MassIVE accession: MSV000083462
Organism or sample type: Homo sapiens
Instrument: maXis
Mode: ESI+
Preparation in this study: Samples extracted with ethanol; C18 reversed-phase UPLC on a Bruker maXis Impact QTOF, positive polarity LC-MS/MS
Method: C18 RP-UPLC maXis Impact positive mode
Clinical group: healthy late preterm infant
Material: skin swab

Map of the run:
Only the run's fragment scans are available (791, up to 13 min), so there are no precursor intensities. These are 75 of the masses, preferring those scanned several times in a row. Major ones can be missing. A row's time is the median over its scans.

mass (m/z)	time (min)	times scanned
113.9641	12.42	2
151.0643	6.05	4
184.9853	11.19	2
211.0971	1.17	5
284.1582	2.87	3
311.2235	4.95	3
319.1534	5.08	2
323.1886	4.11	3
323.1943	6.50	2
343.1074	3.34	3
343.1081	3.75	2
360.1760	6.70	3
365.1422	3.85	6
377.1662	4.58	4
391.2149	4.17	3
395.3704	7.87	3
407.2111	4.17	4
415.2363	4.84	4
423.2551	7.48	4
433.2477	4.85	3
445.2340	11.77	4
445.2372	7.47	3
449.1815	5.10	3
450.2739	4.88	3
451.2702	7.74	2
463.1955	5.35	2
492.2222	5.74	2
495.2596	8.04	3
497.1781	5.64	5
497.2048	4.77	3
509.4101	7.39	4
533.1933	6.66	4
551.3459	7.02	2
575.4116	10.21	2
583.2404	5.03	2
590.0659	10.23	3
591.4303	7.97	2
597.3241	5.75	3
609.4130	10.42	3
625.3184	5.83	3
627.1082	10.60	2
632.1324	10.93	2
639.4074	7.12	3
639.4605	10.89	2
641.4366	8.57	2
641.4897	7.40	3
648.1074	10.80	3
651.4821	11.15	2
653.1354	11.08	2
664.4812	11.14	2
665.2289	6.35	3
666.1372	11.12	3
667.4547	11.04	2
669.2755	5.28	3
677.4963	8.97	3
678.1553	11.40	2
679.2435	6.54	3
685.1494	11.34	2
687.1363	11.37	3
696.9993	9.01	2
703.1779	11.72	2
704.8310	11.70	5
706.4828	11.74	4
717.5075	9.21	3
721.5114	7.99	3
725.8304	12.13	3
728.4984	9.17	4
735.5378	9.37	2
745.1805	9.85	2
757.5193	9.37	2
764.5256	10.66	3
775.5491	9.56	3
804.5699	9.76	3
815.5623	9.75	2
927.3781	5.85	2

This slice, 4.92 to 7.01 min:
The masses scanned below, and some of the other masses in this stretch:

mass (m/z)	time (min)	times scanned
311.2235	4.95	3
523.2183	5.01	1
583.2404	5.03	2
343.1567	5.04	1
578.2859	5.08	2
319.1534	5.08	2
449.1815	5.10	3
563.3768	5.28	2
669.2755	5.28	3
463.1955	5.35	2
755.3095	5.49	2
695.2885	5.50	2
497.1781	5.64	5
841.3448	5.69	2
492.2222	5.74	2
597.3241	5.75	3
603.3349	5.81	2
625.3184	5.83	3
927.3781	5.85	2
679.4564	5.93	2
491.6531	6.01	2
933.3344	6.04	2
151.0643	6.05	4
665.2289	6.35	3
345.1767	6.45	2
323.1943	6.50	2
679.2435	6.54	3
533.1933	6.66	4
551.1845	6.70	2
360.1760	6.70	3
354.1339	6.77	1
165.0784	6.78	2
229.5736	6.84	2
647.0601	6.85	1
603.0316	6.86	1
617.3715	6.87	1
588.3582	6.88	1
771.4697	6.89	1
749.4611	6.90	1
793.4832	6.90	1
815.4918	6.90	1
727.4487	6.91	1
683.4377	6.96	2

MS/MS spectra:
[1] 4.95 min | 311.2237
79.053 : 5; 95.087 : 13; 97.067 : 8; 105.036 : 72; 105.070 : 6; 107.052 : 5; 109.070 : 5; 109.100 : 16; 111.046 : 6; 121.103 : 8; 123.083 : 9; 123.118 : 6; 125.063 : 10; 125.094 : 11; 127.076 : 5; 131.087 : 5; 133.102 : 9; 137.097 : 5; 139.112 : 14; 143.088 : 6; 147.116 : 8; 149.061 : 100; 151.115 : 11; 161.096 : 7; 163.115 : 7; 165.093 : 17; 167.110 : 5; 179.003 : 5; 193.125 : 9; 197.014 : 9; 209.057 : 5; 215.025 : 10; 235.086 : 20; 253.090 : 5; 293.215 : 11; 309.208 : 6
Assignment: Composition C18H31O4+; not identified further. This scan alone may not settle the call.

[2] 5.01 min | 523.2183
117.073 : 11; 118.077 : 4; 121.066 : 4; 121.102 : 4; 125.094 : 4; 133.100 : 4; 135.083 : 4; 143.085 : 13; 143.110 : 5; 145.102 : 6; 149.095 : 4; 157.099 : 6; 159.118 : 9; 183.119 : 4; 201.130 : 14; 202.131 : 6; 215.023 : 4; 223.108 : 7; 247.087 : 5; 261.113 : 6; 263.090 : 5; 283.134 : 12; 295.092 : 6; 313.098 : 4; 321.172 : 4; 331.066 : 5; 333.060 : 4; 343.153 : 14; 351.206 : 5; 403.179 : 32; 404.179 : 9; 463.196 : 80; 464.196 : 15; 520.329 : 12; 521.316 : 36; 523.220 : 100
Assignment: Ion formula probably C24H36NaO11+. This scan alone may not settle the call. Estimated probability 0.79.
Assigned peaks:
- 121.066 = C8H9O+
- 121.102 = C9H13+
- 145.102 = C11H13+
- 159.118 = C12H15+
- 183.119 = C14H15+
- 201.130 = C14H17O+
- 223.108 = C14H16NaO+
- 321.172 = C18H25O5+
- 333.060 = C14H14NaO8+
- 343.153 = C18H24NaO5+
- 351.206 = C16H31O8+
- 403.179 = C22H27O7+
- 523.220 = C24H36NaO11+ (precursor)

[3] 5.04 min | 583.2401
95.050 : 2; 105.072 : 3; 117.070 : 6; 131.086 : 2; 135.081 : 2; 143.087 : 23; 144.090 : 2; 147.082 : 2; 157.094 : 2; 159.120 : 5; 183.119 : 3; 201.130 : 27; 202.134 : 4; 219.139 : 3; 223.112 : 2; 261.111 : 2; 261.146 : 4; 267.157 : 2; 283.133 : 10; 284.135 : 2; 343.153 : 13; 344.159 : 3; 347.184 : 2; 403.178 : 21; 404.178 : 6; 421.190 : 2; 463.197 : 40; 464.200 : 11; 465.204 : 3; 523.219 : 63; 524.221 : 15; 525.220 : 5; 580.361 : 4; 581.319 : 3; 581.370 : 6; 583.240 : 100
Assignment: Ion formula probably C26H40NaO13+. Estimated probability 0.58.
Assigned peaks:
- 105.072 = C8H9+
- 117.070 = C9H9+
- 143.087 = C11H11+
- 183.119 = C14H15+
- 201.130 = C14H17O+
- 219.139 = C14H19O2+
- 261.146 = C14H22NaO3+
- 343.153 = C18H24NaO5+
- 403.178 = C20H28NaO7+
- 583.240 = C26H40NaO13+ (precursor)

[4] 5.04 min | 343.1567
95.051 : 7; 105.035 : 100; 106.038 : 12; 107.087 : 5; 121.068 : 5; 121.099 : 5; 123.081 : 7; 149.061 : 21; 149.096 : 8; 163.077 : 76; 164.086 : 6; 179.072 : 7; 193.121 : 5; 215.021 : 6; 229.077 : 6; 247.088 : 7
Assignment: [M+H]+ of C20H22O5; a weak lead is Di(propylene glycol) dibenzoate, CC(COCC(C)OC(=O)c1ccccc1)OC(=O)c1ccccc1 or something close to it. This scan alone may not settle the call. Estimated probability 0.66.
Possible structures for C20H22O5 [M+H]+ (probability):
- Di(propylene glycol) dibenzoate, CC(COCC(C)OC(=O)c1ccccc1)OC(=O)c1ccccc1 28%
- 2-(2-benzoyloxypropoxy)propyl benzoate, CC(COC(=O)c1ccccc1)OCC(C)OC(=O)c1ccccc1 17%
- 3-(3-benzoyloxypropoxy)propyl benzoate, O=C(OCCCOCCCOC(=O)c1ccccc1)c1ccccc1 7%
- not listed 48%
Assigned peaks:
- 95.051 = C6H7O+
- 105.035 = C7H5O+
- 107.087 = C8H11+
- 123.081 = C8H11O+
- 149.061 = C9H9O2+
- 149.096 = C10H13O+
- 163.077 = C10H11O2+
- 179.072 = C10H11O3+
- 193.121 = C12H17O2+

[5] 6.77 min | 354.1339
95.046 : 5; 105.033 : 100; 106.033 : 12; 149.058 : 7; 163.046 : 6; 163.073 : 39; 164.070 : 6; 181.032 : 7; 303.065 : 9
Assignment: Ion formula probably C18H21NNaO5+. This ion alone may not settle the call. Estimated probability 0.55.
Assigned peaks:
- 95.046 = C4H8NaO+
- 149.058 = C7H10NaO2+
- 163.073 = C8H12NaO2+

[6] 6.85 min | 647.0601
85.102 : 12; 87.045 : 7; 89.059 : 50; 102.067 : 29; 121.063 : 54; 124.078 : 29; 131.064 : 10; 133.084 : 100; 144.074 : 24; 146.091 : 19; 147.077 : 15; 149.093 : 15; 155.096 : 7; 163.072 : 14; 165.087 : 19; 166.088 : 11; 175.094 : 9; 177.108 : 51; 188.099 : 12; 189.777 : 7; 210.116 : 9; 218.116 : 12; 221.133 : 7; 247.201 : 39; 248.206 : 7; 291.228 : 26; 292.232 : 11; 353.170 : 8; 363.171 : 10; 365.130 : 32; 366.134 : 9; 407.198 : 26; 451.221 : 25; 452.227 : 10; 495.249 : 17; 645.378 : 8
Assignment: Fragments with one fitting formula: 124.078 C7H10NO+, 89.059 C4H9O2+, 87.045 C4H7O2+, 85.102 C6H13+. Often a marker: 89.059 (polyethylene glycol unit); isomers are possible. No formula scored well. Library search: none.

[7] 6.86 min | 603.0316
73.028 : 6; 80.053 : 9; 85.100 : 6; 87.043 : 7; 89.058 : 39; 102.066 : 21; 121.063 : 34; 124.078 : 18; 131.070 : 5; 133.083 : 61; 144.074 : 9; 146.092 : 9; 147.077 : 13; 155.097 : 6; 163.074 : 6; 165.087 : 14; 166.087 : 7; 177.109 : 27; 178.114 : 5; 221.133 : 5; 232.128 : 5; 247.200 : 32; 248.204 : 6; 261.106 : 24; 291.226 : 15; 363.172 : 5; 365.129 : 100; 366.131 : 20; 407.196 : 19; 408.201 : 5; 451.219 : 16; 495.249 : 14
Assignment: Fragments with one fitting formula: 89.058 C4H9O2+, 87.043 C4H7O2+, 85.100 C6H13+, 73.028 C3H5O2+. Often a marker: 89.058 (polyethylene glycol unit); isomers are possible. No formula scored well. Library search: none.

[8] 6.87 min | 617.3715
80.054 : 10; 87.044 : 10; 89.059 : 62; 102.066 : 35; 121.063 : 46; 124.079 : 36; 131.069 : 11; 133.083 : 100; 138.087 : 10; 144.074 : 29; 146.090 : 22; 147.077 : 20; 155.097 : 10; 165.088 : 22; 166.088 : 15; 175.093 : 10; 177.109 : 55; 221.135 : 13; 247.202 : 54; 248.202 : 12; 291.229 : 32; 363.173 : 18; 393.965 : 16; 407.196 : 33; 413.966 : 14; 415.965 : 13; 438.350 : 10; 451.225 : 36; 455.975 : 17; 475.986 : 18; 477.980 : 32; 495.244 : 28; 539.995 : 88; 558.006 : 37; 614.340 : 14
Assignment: Fragments with one fitting formula: 89.059 C4H9O2+, 87.044 C4H7O2+. Often a marker: 89.059 (polyethylene glycol unit); isomers are possible. No formula scored well. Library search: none.

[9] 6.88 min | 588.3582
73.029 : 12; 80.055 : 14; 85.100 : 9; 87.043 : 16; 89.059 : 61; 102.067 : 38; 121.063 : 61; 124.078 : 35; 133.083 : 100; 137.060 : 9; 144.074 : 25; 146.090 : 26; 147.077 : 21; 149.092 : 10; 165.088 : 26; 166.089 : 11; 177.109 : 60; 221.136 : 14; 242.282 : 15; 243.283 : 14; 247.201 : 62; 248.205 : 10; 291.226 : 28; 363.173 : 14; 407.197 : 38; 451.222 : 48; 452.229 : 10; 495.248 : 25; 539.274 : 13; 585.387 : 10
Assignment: Fragments with one fitting formula: 89.059 C4H9O2+, 87.043 C4H7O2+, 85.100 C6H13+, 73.029 C3H5O2+. Often a marker: 89.059 (polyethylene glycol unit); isomers are possible. No formula scored well. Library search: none.

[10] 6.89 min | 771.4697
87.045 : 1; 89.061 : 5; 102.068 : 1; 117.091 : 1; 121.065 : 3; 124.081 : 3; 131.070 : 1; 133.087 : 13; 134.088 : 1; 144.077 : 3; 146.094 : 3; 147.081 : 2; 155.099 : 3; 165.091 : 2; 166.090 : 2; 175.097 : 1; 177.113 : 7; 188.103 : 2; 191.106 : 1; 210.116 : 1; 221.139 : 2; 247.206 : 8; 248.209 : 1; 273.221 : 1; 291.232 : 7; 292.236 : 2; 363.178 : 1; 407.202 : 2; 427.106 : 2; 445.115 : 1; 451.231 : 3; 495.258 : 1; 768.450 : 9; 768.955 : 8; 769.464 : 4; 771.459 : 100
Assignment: Fragments with one fitting formula: 89.061 C4H9O2+, 87.045 C4H7O2+. Often a marker: 89.061 (polyethylene glycol unit); isomers are possible. No formula scored well. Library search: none.

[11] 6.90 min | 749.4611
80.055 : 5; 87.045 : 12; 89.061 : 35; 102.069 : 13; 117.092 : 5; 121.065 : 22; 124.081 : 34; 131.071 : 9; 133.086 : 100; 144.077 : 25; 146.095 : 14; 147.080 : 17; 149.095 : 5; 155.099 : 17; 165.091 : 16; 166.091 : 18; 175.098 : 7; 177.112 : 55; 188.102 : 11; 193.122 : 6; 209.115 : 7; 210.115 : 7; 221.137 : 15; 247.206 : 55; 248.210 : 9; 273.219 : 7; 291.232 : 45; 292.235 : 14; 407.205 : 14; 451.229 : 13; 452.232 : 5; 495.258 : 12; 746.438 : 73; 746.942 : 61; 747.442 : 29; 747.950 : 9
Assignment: Fragments with one fitting formula: 89.061 C4H9O2+, 87.045 C4H7O2+. Often a marker: 89.061 (polyethylene glycol unit); isomers are possible. No formula scored well. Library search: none.

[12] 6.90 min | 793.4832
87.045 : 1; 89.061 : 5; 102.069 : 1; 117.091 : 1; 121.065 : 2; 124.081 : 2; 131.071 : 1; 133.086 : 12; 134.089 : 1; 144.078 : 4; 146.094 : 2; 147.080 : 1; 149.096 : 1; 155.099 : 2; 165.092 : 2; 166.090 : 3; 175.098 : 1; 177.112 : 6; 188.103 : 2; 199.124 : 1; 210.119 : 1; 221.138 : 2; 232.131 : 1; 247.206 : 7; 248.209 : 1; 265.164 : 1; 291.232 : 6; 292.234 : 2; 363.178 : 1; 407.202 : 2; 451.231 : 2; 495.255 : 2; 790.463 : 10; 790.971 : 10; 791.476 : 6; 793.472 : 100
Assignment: Fragments with one fitting formula: 89.061 C4H9O2+, 87.045 C4H7O2+. Often a marker: 89.061 (polyethylene glycol unit); isomers are possible. No formula scored well. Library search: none.

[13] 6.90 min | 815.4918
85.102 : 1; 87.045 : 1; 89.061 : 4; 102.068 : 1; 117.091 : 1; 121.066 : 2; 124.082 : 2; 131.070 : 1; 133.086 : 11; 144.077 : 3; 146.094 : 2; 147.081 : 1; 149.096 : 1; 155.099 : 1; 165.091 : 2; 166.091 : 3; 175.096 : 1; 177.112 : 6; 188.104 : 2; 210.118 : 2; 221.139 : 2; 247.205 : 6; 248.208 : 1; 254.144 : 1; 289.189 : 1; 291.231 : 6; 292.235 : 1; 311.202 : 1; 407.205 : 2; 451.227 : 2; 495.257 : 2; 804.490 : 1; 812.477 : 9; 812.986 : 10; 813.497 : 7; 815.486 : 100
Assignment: Fragments with one fitting formula: 89.061 C4H9O2+, 87.045 C4H7O2+, 85.102 C6H13+. Often a marker: 89.061 (polyethylene glycol unit); isomers are possible. No formula scored well. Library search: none.

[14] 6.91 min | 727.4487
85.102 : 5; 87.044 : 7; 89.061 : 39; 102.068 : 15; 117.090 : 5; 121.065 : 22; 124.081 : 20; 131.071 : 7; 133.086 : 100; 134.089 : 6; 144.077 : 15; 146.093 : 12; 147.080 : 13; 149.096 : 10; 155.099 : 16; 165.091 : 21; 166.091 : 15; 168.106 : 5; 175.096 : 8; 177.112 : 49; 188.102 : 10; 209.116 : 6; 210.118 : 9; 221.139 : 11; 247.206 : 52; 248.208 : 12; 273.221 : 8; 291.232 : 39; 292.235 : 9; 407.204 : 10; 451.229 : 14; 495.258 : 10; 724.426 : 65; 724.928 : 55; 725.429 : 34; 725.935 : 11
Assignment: Fragments with one fitting formula: 89.061 C4H9O2+, 87.044 C4H7O2+, 85.102 C6H13+. Often a marker: 89.061 (polyethylene glycol unit); isomers are possible. No formula scored well. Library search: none.

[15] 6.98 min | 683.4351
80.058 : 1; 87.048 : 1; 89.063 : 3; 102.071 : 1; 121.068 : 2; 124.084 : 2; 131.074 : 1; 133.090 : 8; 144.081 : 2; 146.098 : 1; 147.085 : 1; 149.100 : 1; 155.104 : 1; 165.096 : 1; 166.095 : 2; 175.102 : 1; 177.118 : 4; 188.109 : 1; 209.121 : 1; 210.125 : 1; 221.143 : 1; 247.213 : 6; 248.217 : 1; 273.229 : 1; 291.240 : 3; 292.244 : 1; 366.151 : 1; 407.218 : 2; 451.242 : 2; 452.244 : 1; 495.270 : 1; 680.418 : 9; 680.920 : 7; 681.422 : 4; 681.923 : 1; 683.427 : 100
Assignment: Ion formula probably C35H64NaO11+. This scan alone may not settle the call.

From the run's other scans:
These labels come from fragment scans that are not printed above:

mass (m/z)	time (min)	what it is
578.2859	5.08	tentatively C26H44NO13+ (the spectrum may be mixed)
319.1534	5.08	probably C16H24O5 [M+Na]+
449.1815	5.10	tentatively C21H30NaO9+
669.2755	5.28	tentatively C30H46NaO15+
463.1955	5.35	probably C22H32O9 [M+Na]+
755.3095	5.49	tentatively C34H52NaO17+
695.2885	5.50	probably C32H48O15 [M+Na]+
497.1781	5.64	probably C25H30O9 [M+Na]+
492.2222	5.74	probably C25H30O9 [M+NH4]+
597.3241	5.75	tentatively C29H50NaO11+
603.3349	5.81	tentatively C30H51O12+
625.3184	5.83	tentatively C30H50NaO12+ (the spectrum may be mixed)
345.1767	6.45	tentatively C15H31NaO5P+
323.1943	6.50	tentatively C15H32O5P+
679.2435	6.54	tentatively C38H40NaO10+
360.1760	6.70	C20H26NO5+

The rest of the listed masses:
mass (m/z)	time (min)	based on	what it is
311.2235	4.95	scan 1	probably C18H31O4+
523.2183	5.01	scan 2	tentatively C24H36NaO11+
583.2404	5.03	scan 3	tentatively C26H40NaO13+
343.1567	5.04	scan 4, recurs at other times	tentatively Di(propylene glycol) dibenzoate or an isomer, C20H22O5 [M+H]+, usually a lab contaminant (perhaps background, or a peak's tail)
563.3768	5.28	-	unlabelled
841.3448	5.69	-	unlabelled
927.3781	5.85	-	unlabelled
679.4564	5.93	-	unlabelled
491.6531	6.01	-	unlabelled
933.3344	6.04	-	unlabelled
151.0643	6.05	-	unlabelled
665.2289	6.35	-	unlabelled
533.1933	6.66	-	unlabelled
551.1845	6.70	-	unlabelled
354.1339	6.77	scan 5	tentatively C18H21NNaO5+
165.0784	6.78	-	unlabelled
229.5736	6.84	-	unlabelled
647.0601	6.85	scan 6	unlabelled
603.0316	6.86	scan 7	unlabelled
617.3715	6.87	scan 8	unlabelled
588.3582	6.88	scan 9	unlabelled
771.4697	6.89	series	probably an ethoxylated polymer, one of a series 44.026 Da apart in neutral mass
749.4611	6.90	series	probably an ethoxylated polymer, one of a series 44.026 Da apart in neutral mass
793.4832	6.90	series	probably an ethoxylated polymer, one of a series 44.026 Da apart in neutral mass
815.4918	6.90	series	probably an ethoxylated polymer, one of a series 44.026 Da apart in neutral mass
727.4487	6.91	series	probably an ethoxylated polymer, one of a series 44.026 Da apart in neutral mass
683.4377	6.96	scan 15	tentatively C35H64NaO11+, in a PEG-type series, so probably a contaminant